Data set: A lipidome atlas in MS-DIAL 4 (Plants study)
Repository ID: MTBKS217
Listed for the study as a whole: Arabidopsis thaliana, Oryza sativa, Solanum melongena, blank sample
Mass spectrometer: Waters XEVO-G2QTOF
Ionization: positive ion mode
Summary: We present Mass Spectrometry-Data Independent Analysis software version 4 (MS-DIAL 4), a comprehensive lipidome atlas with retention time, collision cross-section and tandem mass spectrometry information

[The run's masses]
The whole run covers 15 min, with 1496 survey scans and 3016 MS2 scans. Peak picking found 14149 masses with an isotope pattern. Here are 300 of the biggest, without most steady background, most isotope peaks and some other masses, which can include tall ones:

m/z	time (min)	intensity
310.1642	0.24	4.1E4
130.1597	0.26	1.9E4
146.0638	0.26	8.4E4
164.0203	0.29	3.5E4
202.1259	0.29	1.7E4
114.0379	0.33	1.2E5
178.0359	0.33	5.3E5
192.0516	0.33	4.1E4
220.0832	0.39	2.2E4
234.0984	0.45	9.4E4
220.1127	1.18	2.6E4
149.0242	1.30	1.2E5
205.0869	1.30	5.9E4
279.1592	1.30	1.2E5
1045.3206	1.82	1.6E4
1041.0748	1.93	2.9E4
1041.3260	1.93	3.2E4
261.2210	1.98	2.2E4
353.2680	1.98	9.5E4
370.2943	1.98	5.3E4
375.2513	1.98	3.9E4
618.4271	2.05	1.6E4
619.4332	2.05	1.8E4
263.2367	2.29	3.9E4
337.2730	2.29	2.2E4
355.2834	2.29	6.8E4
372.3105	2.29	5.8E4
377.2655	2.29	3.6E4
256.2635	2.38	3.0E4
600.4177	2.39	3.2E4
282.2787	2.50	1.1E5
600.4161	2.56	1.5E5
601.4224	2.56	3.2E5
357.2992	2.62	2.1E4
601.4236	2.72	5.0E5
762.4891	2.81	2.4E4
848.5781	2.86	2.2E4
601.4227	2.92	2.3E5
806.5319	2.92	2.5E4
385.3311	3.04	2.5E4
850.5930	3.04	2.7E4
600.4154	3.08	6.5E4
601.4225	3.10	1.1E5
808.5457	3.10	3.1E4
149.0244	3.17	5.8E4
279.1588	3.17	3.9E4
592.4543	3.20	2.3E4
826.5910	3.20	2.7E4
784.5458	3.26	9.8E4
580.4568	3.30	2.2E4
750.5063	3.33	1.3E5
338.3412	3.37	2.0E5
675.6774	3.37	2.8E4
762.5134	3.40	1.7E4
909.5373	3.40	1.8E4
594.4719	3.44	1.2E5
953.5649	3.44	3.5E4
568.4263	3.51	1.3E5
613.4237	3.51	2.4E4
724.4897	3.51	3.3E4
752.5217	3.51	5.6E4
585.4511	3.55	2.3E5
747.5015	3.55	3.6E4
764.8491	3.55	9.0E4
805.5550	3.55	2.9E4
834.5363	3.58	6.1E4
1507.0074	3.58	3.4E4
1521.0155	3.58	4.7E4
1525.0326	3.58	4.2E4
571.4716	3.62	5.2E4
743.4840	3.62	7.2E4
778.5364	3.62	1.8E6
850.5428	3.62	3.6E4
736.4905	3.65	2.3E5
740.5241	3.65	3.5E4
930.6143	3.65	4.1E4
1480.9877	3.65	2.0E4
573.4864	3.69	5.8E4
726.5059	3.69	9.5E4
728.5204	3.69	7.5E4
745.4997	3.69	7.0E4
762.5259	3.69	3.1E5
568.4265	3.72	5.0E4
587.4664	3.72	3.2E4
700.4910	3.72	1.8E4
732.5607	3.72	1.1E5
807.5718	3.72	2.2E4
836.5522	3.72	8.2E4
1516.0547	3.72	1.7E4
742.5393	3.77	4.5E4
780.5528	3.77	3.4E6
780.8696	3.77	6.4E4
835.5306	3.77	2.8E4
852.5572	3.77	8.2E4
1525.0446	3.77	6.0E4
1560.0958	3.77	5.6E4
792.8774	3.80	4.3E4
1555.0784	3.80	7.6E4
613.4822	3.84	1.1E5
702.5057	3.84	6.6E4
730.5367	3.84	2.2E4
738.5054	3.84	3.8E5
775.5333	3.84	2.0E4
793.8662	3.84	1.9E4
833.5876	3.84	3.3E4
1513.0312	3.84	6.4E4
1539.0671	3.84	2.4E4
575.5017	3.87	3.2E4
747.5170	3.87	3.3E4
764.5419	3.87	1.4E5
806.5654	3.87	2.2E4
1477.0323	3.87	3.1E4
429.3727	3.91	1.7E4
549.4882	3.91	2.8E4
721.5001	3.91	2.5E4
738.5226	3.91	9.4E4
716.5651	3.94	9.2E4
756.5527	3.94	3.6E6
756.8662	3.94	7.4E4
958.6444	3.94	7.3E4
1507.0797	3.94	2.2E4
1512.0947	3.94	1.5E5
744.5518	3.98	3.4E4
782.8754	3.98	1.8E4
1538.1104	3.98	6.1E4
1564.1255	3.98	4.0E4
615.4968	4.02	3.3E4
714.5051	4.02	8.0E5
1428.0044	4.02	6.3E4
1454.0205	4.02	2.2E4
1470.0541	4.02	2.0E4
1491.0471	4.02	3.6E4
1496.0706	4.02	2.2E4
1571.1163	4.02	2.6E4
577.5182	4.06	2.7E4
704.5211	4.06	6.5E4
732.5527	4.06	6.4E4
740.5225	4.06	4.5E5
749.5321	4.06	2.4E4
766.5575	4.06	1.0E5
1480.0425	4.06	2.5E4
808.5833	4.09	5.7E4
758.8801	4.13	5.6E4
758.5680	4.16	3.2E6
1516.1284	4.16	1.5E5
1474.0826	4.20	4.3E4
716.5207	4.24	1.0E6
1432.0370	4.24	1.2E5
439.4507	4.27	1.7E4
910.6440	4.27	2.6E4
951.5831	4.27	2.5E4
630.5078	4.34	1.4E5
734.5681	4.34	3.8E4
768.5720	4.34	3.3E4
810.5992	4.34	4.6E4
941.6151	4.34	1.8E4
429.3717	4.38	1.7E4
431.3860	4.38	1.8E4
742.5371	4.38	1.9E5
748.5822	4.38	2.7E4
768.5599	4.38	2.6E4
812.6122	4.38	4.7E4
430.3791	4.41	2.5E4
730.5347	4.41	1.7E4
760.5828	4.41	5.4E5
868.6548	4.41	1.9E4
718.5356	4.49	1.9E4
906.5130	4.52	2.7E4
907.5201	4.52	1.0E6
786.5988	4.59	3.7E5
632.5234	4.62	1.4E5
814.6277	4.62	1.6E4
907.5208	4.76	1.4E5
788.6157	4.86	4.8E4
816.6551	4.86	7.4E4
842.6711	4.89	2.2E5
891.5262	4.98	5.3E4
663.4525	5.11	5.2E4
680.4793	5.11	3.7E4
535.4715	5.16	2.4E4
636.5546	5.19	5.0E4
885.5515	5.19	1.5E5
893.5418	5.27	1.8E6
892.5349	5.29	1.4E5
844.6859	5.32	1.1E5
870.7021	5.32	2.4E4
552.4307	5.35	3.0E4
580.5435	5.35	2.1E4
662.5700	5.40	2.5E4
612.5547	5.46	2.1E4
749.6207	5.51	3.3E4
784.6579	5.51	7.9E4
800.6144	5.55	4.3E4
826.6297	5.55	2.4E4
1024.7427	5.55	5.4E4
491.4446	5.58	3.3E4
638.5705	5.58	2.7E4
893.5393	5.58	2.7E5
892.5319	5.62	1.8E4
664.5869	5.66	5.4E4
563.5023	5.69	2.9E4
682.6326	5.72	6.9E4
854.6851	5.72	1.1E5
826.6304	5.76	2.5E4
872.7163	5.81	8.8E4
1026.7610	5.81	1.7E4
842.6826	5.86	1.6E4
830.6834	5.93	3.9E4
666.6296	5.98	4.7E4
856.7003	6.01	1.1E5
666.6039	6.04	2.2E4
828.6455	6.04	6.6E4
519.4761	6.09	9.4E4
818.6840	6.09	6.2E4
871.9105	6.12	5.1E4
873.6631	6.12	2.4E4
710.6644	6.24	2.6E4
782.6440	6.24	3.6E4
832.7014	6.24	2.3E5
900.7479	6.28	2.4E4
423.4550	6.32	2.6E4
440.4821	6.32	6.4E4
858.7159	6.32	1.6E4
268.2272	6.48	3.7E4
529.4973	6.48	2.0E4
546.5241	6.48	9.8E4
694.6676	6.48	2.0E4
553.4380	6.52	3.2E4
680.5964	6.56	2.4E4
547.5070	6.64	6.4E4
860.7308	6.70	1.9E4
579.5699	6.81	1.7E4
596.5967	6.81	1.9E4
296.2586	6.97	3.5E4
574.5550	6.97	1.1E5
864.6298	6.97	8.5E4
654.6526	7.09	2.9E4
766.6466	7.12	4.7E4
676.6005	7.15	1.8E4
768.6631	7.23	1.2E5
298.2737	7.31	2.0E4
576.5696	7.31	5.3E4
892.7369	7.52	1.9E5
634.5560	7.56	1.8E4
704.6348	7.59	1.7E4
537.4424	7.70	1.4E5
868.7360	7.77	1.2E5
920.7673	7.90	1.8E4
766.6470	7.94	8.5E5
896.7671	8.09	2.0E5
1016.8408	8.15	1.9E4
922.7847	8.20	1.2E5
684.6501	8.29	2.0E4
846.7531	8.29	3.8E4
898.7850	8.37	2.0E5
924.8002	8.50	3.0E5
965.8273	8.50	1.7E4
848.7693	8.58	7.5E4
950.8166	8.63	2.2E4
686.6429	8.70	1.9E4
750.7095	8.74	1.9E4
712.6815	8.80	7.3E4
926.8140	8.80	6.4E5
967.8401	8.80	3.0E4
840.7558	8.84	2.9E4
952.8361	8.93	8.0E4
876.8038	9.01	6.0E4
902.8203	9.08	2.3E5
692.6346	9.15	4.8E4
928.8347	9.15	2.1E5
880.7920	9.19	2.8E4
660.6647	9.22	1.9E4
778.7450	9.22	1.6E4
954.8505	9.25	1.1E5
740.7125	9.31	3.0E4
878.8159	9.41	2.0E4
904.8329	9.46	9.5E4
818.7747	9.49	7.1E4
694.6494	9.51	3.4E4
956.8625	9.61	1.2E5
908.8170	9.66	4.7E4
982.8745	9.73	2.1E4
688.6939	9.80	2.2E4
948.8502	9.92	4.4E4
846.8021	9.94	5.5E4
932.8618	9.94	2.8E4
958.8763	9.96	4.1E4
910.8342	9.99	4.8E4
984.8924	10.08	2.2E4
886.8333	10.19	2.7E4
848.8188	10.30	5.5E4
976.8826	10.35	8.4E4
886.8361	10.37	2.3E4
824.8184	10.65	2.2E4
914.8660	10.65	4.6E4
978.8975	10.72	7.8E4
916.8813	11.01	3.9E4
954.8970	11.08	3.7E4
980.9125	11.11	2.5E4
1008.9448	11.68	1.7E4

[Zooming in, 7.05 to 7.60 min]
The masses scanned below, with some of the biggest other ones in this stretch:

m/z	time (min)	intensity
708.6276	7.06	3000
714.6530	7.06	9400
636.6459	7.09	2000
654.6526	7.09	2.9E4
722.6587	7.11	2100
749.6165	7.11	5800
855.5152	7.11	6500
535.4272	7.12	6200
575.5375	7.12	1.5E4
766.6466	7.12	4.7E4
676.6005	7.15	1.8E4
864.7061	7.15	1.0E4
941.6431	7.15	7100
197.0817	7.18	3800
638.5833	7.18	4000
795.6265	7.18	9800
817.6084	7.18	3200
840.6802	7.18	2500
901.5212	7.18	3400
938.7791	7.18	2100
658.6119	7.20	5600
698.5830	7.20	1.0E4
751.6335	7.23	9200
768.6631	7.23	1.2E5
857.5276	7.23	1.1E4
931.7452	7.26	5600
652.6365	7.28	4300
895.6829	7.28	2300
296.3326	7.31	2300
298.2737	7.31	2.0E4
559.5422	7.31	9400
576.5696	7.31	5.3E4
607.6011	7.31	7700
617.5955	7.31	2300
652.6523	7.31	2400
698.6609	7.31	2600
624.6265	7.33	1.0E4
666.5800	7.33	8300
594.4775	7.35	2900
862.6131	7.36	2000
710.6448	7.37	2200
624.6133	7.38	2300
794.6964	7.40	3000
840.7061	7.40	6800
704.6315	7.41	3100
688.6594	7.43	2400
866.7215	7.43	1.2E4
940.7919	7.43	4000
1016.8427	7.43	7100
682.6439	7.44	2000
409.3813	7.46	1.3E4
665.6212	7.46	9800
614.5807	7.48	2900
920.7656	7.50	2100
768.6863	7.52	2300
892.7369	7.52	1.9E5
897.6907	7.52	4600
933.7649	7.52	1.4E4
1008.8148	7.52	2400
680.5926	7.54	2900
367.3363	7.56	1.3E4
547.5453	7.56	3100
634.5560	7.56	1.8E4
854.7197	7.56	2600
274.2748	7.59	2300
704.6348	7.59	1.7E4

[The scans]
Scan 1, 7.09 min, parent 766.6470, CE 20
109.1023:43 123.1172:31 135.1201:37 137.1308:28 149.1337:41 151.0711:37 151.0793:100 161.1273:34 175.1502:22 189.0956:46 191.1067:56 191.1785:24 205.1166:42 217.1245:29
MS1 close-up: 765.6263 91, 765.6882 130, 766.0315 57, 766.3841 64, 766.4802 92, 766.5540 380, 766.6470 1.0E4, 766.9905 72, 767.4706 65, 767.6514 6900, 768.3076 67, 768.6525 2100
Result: Low-mass fragments fit 149.1337 C11H17+, 123.1172 C9H15+, 109.1023 C8H13+.

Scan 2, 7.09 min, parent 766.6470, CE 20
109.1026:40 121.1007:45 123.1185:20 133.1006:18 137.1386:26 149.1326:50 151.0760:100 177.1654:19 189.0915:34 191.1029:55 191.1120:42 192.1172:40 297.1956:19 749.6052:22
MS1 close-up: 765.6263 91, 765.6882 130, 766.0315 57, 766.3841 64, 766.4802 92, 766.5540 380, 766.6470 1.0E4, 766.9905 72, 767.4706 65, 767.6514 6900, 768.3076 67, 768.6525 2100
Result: Low-mass fragments fit 149.1326 C11H17+, 109.1026 C8H13+.

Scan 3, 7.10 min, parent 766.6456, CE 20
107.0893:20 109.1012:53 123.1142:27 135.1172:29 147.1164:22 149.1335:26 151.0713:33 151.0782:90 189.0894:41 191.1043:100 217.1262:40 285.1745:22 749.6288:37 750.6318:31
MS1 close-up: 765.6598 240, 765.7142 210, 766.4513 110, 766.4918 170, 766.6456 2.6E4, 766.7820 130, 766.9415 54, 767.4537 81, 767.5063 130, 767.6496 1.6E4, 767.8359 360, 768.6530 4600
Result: Low-mass fragments fit 149.1335 C11H17+, 109.1012 C8H13+.

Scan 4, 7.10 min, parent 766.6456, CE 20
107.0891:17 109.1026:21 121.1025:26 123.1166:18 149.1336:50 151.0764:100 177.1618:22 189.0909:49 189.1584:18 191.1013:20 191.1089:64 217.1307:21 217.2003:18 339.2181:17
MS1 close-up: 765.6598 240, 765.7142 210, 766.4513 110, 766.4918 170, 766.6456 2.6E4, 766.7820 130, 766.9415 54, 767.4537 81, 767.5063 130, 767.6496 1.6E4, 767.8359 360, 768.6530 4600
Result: Best ion formula, uncertain: C53H84NO2+.

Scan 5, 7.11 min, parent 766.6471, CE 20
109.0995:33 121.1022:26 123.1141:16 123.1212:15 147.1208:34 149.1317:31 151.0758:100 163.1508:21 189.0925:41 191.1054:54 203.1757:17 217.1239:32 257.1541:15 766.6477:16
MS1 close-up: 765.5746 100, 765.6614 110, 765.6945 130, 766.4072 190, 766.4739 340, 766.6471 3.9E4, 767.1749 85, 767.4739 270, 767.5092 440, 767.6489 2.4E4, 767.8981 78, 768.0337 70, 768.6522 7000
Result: Best ion formula, uncertain: C53H84NO2+.

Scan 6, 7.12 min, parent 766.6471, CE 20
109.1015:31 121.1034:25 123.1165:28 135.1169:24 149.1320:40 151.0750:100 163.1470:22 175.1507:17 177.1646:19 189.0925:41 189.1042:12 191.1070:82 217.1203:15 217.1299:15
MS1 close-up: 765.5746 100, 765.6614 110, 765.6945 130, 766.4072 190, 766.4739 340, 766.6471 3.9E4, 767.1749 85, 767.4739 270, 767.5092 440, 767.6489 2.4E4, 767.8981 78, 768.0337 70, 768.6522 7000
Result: Low-mass fragments fit 109.1015 C8H13+.

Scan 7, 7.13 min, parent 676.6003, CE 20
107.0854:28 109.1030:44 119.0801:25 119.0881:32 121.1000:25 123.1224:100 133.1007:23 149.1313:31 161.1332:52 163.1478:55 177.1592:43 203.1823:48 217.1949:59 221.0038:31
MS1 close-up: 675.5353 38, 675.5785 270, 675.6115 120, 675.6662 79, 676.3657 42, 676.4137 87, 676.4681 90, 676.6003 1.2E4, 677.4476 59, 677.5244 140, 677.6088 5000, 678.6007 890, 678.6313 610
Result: Best ion formula, uncertain: C46H78NO2+. A better scan would help confirm this. Some main peaks are unassigned, so the spectrum may be mixed.

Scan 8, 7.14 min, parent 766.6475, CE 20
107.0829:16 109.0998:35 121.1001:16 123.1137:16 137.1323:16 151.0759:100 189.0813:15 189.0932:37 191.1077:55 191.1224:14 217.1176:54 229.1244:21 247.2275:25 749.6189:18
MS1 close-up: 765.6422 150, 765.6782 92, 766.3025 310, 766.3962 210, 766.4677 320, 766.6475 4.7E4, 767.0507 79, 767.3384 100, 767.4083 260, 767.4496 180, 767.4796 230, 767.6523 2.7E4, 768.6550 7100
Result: Unassigned.

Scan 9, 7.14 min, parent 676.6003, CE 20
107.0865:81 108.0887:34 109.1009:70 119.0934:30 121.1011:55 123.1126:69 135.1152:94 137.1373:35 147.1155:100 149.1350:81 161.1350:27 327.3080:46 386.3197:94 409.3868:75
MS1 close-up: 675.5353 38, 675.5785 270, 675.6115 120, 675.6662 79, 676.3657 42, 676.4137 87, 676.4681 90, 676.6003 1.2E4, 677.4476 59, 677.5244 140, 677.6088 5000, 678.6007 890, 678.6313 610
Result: Best ion formula, uncertain: C46H78NO2+. A better scan would help confirm this.

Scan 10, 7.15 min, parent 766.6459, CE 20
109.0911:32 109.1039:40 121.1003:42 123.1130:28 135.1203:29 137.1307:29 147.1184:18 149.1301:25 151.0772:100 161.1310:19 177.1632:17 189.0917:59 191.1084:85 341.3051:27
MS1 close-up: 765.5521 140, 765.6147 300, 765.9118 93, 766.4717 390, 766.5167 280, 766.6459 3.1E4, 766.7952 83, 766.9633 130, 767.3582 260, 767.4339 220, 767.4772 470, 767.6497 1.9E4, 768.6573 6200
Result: Best ion formula, uncertain: C53H84NO2+.

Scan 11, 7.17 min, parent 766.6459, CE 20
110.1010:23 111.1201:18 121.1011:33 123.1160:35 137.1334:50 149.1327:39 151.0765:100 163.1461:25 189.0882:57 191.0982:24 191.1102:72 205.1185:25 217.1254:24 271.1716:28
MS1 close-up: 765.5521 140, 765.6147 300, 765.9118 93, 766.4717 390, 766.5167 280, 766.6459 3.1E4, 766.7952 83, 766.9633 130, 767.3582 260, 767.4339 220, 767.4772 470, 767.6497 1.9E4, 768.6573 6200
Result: Low-mass fragments fit 149.1327 C11H17+, 137.1334 C10H17+.

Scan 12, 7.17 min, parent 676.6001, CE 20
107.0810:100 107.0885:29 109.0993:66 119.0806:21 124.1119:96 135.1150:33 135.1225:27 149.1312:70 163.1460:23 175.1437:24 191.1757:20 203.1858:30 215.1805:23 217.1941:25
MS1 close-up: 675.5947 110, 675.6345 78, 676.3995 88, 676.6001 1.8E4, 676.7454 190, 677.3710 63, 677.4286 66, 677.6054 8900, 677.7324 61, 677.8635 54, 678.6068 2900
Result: Best ion formula, uncertain: C46H78NO2+. A better scan would help confirm this. Some main peaks are unassigned, so the spectrum may be mixed.

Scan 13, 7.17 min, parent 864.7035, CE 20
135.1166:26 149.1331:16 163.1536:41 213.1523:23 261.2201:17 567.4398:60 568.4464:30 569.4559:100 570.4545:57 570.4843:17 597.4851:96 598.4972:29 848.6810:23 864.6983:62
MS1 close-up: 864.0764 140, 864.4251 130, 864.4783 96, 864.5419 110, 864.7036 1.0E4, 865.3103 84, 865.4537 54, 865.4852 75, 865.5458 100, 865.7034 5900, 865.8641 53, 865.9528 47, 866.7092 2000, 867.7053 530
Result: Level 4: C55H94NO6+.
Peak formulas, by exact mass:
  m/z 149.1331 C11H17+
  m/z 213.1523 C15H19N+•
  m/z 567.4398 C37H59O4+
  m/z 569.4559 C37H61O4+
  m/z 570.4545 C36H60NO4+
  m/z 598.4972 C39H66O4+•
  m/z 848.6810 C54H90NO6+

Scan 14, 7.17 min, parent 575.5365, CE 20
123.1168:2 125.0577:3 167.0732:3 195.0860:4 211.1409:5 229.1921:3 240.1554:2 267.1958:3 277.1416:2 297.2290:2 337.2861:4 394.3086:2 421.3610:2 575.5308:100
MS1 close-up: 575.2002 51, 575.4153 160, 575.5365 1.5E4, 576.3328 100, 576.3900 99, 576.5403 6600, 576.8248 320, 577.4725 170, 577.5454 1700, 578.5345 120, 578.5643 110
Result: Low-mass fragments fit 123.1168 C9H15+.

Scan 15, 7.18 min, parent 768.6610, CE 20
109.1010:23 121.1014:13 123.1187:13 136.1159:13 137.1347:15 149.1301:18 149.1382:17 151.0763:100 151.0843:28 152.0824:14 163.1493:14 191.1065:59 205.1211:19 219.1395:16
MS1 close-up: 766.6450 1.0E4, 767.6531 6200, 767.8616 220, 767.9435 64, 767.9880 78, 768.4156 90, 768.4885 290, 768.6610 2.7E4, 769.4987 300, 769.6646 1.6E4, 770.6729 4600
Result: Best ion formula, uncertain: C53H86NO2+.
Peak formulas, by exact mass:
  m/z 109.1010 C8H13+
  m/z 151.0763 C9H11O2+
  m/z 163.1493 C12H19+
  m/z 191.1065 C12H15O2+
  m/z 219.1395 C14H19O2+

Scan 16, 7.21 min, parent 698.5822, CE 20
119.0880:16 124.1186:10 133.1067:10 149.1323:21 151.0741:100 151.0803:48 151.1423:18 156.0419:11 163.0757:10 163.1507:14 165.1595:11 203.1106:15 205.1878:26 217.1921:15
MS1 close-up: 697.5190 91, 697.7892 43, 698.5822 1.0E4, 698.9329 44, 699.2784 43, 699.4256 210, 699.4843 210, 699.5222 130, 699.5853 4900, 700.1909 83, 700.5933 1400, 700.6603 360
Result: Best ion formula, uncertain: C46H77NNaO2+. Another ion of the same compound would help confirm this.
Peak formulas, by exact mass:
  m/z 149.1323 C11H17+
  m/z 151.0741 C7H12NaO2+
  m/z 156.0419 C8H7NNaO+
  m/z 163.0757 C10H11O2+

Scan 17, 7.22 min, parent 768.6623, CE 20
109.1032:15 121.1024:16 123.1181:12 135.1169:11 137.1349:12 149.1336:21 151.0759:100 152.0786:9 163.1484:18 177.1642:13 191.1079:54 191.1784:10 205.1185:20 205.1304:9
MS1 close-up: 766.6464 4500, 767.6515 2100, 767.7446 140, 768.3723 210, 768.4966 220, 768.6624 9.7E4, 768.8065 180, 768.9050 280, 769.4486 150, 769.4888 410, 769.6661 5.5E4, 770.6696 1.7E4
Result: Likely formula C53H82O2 ([M+NH4]+, ion C53H86NO2+). Likely class: Prenol lipids.
Chance of each structure for C53H82O2 [M+NH4]+:
  plastochromanol 8, CC(C)=CCCC(C)=CCCC(C)=CCCC(C)=CCCC(C)=CCCC(C)=CCCC(C)=CCCC(C)=CCCC1(C)CCc2cc(O)c(C)c(C)c2O1 0.29
  plastoquinol-9, CC(C)=CCCC(C)=CCCC(C)=CCCC(C)=CCCC(C)=CCCC(C)=CCCC(C)=CCCC(C)=CCCC(C)=CCc1cc(O)c(C)c(C)c1O 0.12
  none of these 0.59
Peak formulas, by exact mass:
  m/z 123.1181 C9H15+
  m/z 149.1336 C11H17+
  m/z 151.0759 C9H11O2+
  m/z 163.1484 C12H19+
  m/z 177.1642 C13H21+
  m/z 191.1079 C12H15O2+

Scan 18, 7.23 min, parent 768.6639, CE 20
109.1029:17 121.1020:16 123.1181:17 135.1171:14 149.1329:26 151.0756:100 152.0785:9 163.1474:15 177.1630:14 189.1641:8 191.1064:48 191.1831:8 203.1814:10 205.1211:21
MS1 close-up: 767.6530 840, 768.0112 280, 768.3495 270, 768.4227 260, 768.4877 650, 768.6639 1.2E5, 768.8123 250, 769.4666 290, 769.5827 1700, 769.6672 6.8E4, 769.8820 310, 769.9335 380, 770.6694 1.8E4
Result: Likely formula C53H82O2 ([M+NH4]+, ion C53H86NO2+). Likely class: Prenol lipids.
Chance of each structure for C53H82O2 [M+NH4]+:
  plastochromanol 8, CC(C)=CCCC(C)=CCCC(C)=CCCC(C)=CCCC(C)=CCCC(C)=CCCC(C)=CCCC(C)=CCCC1(C)CCc2cc(O)c(C)c(C)c2O1 0.29
  plastoquinol-9, CC(C)=CCCC(C)=CCCC(C)=CCCC(C)=CCCC(C)=CCCC(C)=CCCC(C)=CCCC(C)=CCCC(C)=CCc1cc(O)c(C)c(C)c1O 0.12
  none of these 0.59
Peak formulas, by exact mass:
  m/z 123.1181 C9H15+
  m/z 149.1329 C11H17+
  m/z 151.0756 C9H11O2+
  m/z 189.1641 C14H21+
  m/z 191.1064 C12H15O2+
  m/z 203.1814 C15H23+

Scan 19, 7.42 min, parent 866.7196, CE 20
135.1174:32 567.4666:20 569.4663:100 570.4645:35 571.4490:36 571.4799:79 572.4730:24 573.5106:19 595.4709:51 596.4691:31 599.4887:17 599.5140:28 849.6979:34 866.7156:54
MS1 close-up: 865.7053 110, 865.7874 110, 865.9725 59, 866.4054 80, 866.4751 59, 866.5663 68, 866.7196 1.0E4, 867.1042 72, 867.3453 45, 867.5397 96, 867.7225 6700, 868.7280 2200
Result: Precursor ion composition C55H96NO6+; no structure assigned.
Peak formulas, by exact mass:
  m/z 567.4666 C34H63O6+
  m/z 570.4645 C37H62O4+•
  m/z 572.4730 C36H62NO4+
  m/z 573.5106 C34H69O6+
  m/z 595.4709 C39H63O4+
  m/z 596.4691 C38H62NO4+
  m/z 849.6979 C55H93O6+

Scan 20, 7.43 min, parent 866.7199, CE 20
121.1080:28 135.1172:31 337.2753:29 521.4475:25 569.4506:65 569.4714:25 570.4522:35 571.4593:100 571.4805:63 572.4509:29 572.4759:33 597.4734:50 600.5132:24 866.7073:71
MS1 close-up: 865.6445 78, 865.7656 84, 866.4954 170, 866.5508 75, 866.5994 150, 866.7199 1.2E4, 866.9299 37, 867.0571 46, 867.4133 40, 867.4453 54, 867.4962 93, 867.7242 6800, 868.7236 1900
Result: Best ion formula, uncertain: C55H96NO6+. Likely class: Glycerolipids.
Peak formulas, by exact mass:
  m/z 337.2753 C21H37O3+
  m/z 521.4475 C32H59NO4+•
  m/z 570.4522 C36H60NO4+
  m/z 571.4593 C36H61NO4+•
  m/z 597.4734 C38H63NO4+•
  m/z 600.5132 C39H68O4+•

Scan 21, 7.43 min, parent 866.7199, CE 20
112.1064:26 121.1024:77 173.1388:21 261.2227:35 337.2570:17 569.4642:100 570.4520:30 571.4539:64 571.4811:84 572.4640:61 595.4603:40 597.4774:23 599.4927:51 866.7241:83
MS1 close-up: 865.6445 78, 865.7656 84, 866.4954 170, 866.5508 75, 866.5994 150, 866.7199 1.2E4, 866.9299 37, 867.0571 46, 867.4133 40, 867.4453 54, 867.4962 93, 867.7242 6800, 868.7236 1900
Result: The ion is C55H96NO6+. Likely class: Glycerolipids.
Peak formulas, by exact mass:
  m/z 261.2227 C18H29O+
  m/z 570.4520 C36H60NO4+
  m/z 595.4603 C38H61NO4+•
  m/z 597.4774 C38H63NO4+•
  m/z 599.4927 C38H65NO4+•
  m/z 866.7241 C55H96NO6+ (precursor)

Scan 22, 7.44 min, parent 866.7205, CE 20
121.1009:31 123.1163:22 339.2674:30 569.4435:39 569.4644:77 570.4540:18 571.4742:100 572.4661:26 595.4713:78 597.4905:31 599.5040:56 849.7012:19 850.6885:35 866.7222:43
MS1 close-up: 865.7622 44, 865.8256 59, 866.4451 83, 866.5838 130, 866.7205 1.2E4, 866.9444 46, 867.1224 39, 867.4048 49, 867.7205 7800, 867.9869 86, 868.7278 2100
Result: The ion is C55H96NO6+. Likely class: Glycerolipids.
Peak formulas, by exact mass:
  m/z 123.1163 C9H15+
  m/z 339.2674 C24H35O+
  m/z 569.4435 C36H59NO4+•
  m/z 570.4540 C36H60NO4+
  m/z 571.4742 C37H63O4+
  m/z 572.4661 C36H62NO4+
  m/z 595.4713 C39H63O4+
  m/z 597.4905 C39H65O4+
  m/z 599.5040 C39H67O4+
  m/z 849.7012 C55H93O6+
  m/z 866.7222 C55H96NO6+ (precursor)

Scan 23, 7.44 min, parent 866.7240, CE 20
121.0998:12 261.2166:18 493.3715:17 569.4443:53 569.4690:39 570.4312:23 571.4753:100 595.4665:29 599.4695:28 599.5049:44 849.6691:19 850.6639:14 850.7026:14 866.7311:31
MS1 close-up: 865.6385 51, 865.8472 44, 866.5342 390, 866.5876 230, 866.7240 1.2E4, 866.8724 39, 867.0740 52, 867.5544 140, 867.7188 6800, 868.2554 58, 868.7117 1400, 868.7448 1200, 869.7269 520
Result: The ion is C55H96NO6+. Likely class: Glycerolipids.
Peak formulas, by exact mass:
  m/z 493.3715 C33H49O3+
  m/z 569.4443 C36H59NO4+•
  m/z 570.4312 C36H58O5+•
  m/z 571.4753 C37H63O4+
  m/z 599.4695 C38H63O5+
  m/z 599.5049 C39H67O4+
  m/z 850.7026 C55H94O6+•
  m/z 866.7311 C55H96NO6+ (precursor)

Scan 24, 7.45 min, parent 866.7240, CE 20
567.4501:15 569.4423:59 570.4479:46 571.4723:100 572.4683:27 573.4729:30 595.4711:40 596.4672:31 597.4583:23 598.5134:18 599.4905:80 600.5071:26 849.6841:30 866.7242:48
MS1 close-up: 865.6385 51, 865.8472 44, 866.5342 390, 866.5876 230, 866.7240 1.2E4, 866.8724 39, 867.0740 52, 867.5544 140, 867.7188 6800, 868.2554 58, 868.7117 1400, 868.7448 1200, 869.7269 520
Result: The ion is C55H96NO6+. Likely class: Glycerolipids.
Peak formulas, by exact mass:
  m/z 567.4501 C33H61NO6+•
  m/z 569.4423 C36H59NO4+•
  m/z 571.4723 C37H63O4+
  m/z 572.4683 C36H62NO4+
  m/z 595.4711 C39H63O4+
  m/z 596.4672 C38H62NO4+
  m/z 599.4905 C38H65NO4+•
  m/z 866.7242 C55H96NO6+ (precursor)

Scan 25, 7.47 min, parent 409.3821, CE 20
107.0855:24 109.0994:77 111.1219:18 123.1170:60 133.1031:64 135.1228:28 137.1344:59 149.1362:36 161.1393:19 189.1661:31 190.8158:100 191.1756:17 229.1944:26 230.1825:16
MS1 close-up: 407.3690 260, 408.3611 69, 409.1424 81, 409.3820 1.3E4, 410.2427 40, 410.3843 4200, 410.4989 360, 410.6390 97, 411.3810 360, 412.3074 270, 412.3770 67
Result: Best ion formula, uncertain: C30H49+. Some main peaks are unassigned, so the spectrum may be mixed.

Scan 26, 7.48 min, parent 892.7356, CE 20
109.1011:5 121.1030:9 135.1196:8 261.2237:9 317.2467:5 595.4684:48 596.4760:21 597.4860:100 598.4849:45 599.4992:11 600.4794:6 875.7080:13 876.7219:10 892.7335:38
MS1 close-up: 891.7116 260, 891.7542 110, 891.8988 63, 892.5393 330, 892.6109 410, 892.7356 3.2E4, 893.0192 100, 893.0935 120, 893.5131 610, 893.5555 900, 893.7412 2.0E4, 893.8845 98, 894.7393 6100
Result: The ion is C57H98NO6+. Likely class: Glycerolipids.
Peak formulas, by exact mass:
  m/z 109.1011 C8H13+
  m/z 261.2237 C18H29O+
  m/z 317.2467 C21H33O2+
  m/z 597.4860 C39H65O4+
  m/z 598.4849 C38H64NO4+
  m/z 876.7219 C57H96O6+•
  m/z 892.7335 C57H98NO6+ (precursor)

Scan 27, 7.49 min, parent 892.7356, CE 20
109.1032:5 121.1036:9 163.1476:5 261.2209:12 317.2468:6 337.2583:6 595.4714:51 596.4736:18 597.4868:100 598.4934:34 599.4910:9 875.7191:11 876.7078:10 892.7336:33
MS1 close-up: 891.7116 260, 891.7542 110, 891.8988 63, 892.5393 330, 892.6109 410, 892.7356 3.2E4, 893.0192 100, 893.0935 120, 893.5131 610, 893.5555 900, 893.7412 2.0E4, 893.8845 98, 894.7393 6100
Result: [M+NH4]+ of TG 54:8, C57H94O6 (rule-based lipid annotation).
Peak formulas, by exact mass:
  m/z 261.2209 C18H29O+
  m/z 317.2468 C21H33O2+
  m/z 337.2583 C17H37O6+
  m/z 595.4714 C39H63O4+
  m/z 597.4868 C39H65O4+
  m/z 875.7191 C57H95O6+
  m/z 876.7078 C56H94NO6+
  m/z 892.7336 C57H98NO6+ (precursor)

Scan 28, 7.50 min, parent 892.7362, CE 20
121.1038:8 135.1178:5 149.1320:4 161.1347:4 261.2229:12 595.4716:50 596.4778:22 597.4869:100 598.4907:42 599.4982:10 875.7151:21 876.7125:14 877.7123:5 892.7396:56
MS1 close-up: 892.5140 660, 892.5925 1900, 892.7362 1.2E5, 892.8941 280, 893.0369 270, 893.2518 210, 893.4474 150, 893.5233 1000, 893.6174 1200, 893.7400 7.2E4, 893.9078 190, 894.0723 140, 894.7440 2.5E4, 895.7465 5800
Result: Lipid: TG 54:8 (C57H94O6, [M+NH4]+).
Peak formulas, by exact mass:
  m/z 149.1320 C11H17+
  m/z 261.2229 C18H29O+
  m/z 595.4716 C39H63O4+
  m/z 597.4869 C39H65O4+
  m/z 875.7151 C57H95O6+
  m/z 876.7125 C56H94NO6+
  m/z 892.7396 C57H98NO6+ (precursor)

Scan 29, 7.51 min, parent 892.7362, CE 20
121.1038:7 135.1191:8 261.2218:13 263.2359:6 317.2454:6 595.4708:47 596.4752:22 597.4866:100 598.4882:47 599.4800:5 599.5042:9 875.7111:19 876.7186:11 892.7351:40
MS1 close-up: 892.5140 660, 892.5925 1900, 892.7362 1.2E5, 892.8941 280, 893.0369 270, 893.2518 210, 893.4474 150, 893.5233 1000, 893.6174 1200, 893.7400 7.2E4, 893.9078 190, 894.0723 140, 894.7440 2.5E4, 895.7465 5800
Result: The ion is C57H98NO6+. Likely class: Glycerolipids.
Peak formulas, by exact mass:
  m/z 261.2218 C18H29O+
  m/z 595.4708 C39H63O4+
  m/z 597.4866 C39H65O4+
  m/z 599.5042 C39H67O4+
  m/z 875.7111 C57H95O6+
  m/z 876.7186 C57H96O6+•
  m/z 892.7351 C57H98NO6+ (precursor)

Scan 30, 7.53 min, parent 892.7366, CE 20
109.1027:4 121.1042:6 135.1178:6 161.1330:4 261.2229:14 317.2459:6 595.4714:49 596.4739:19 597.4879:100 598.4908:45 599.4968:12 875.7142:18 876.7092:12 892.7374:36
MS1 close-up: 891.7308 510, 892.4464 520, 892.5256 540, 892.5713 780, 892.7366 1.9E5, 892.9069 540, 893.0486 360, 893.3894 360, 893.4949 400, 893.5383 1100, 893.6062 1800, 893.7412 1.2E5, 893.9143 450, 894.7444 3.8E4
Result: triacylglycerol; TG 54:8; C57H94O6; [M+NH4]+. Sum composition; the individual chains are not resolved.
Peak formulas, by exact mass:
  m/z 109.1027 C8H13+
  m/z 161.1330 C12H17+
  m/z 261.2229 C18H29O+
  m/z 595.4714 C39H63O4+
  m/z 597.4879 C39H65O4+
  m/z 875.7142 C57H95O6+
  m/z 876.7092 C56H94NO6+
  m/z 892.7374 C57H98NO6+ (precursor)

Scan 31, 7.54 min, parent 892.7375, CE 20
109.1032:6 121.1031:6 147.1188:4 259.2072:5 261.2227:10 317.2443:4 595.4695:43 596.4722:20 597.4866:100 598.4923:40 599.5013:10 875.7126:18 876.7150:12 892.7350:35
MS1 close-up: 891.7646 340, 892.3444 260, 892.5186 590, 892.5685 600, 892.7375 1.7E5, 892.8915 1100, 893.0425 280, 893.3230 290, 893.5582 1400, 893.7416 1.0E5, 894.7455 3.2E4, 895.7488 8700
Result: The ion is C57H98NO6+. Likely class: Glycerolipids.
Peak formulas, by exact mass:
  m/z 259.2072 C18H27O+
  m/z 261.2227 C18H29O+
  m/z 597.4866 C39H65O4+
  m/z 875.7126 C57H95O6+
  m/z 876.7150 C56H94NO6+
  m/z 892.7350 C57H98NO6+ (precursor)

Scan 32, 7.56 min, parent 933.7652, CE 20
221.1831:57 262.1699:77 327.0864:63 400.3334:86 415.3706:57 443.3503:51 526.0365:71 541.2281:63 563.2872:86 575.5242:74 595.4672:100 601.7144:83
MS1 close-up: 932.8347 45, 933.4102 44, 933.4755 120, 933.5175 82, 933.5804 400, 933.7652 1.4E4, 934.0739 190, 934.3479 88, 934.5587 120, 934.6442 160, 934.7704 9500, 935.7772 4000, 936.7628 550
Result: The ion is C59H101N2O6+. Another ion of the same compound would help confirm this.
Peak formulas, by exact mass:
  m/z 262.1699 C15H22N2O2+•
  m/z 327.0864 C18H15O6+
  m/z 415.3706 C27H47N2O+
  m/z 443.3503 C24H47N2O5+
  m/z 595.4672 C34H63N2O6+

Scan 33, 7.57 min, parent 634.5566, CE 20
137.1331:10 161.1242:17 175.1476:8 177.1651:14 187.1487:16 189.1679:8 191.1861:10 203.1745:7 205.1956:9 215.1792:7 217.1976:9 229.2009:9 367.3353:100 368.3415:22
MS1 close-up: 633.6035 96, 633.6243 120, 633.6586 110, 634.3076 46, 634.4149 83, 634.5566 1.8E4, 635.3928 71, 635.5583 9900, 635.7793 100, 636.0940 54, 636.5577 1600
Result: Best ion formula, uncertain: C43H72NO2+. A better scan would help confirm this.
Peak formulas, by exact mass:
  m/z 137.1331 C10H17+
  m/z 177.1651 C13H21+
  m/z 187.1487 C14H19+
  m/z 205.1956 C15H25+
  m/z 215.1792 C16H23+
  m/z 367.3353 C27H43+

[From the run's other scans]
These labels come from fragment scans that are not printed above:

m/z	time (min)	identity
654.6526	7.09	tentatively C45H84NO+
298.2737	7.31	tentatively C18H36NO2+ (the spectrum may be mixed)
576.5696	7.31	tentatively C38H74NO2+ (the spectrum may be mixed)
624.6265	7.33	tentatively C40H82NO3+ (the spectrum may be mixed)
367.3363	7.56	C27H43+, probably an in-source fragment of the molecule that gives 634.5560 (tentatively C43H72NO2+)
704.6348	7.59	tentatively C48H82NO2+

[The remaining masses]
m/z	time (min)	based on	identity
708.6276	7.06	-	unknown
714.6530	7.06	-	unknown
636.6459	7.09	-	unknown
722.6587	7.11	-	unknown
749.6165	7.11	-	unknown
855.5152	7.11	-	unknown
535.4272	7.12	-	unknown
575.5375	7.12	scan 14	unknown
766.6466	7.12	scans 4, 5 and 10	tentatively C53H84NO2+
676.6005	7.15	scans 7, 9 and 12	tentatively C46H78NO2+ (the spectrum may be mixed)
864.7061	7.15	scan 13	C55H94NO6+
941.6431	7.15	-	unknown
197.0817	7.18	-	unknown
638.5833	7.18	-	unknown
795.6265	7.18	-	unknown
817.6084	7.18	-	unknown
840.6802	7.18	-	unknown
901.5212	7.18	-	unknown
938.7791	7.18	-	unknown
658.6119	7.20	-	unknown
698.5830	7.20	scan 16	tentatively C46H77NNaO2+
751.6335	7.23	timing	probably [M+H]+ of the molecule that gives 768.6631 (C53H82O2)
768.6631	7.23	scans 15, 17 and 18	probably C53H82O2 [M+NH4]+
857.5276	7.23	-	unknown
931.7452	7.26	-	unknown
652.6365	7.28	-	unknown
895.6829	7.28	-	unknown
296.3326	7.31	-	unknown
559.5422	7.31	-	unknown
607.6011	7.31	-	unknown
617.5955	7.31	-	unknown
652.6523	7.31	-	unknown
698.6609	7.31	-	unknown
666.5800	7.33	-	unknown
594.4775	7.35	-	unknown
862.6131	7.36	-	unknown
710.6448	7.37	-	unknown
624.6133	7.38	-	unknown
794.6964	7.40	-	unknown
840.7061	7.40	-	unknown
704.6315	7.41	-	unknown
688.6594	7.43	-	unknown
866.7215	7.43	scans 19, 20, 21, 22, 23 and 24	C55H96NO6+
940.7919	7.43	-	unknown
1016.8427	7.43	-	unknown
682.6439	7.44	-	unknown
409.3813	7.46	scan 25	tentatively C30H49+ (the spectrum may be mixed)
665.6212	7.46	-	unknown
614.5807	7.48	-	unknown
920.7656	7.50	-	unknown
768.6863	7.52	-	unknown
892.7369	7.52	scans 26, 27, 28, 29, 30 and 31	TG 54:8, C57H94O6 [M+NH4]+
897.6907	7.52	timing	probably [M+Na]+ of the molecule that gives 892.7369 (TG 54:8)
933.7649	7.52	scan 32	probably C59H101N2O6+
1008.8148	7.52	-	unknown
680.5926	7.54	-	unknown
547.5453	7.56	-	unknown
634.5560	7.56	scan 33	tentatively C43H72NO2+
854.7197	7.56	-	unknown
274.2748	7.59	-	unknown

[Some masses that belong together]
- At 7.23 min, 2 masses probably come from one molecule, C53H82O2: 768.6631 [M+NH4]+ and 751.6335 [M+H]+.
- At 7.52 min, 2 masses probably come from one molecule, TG 54:8 (C57H94O6): 892.7369 [M+NH4]+ and 897.6907 [M+Na]+.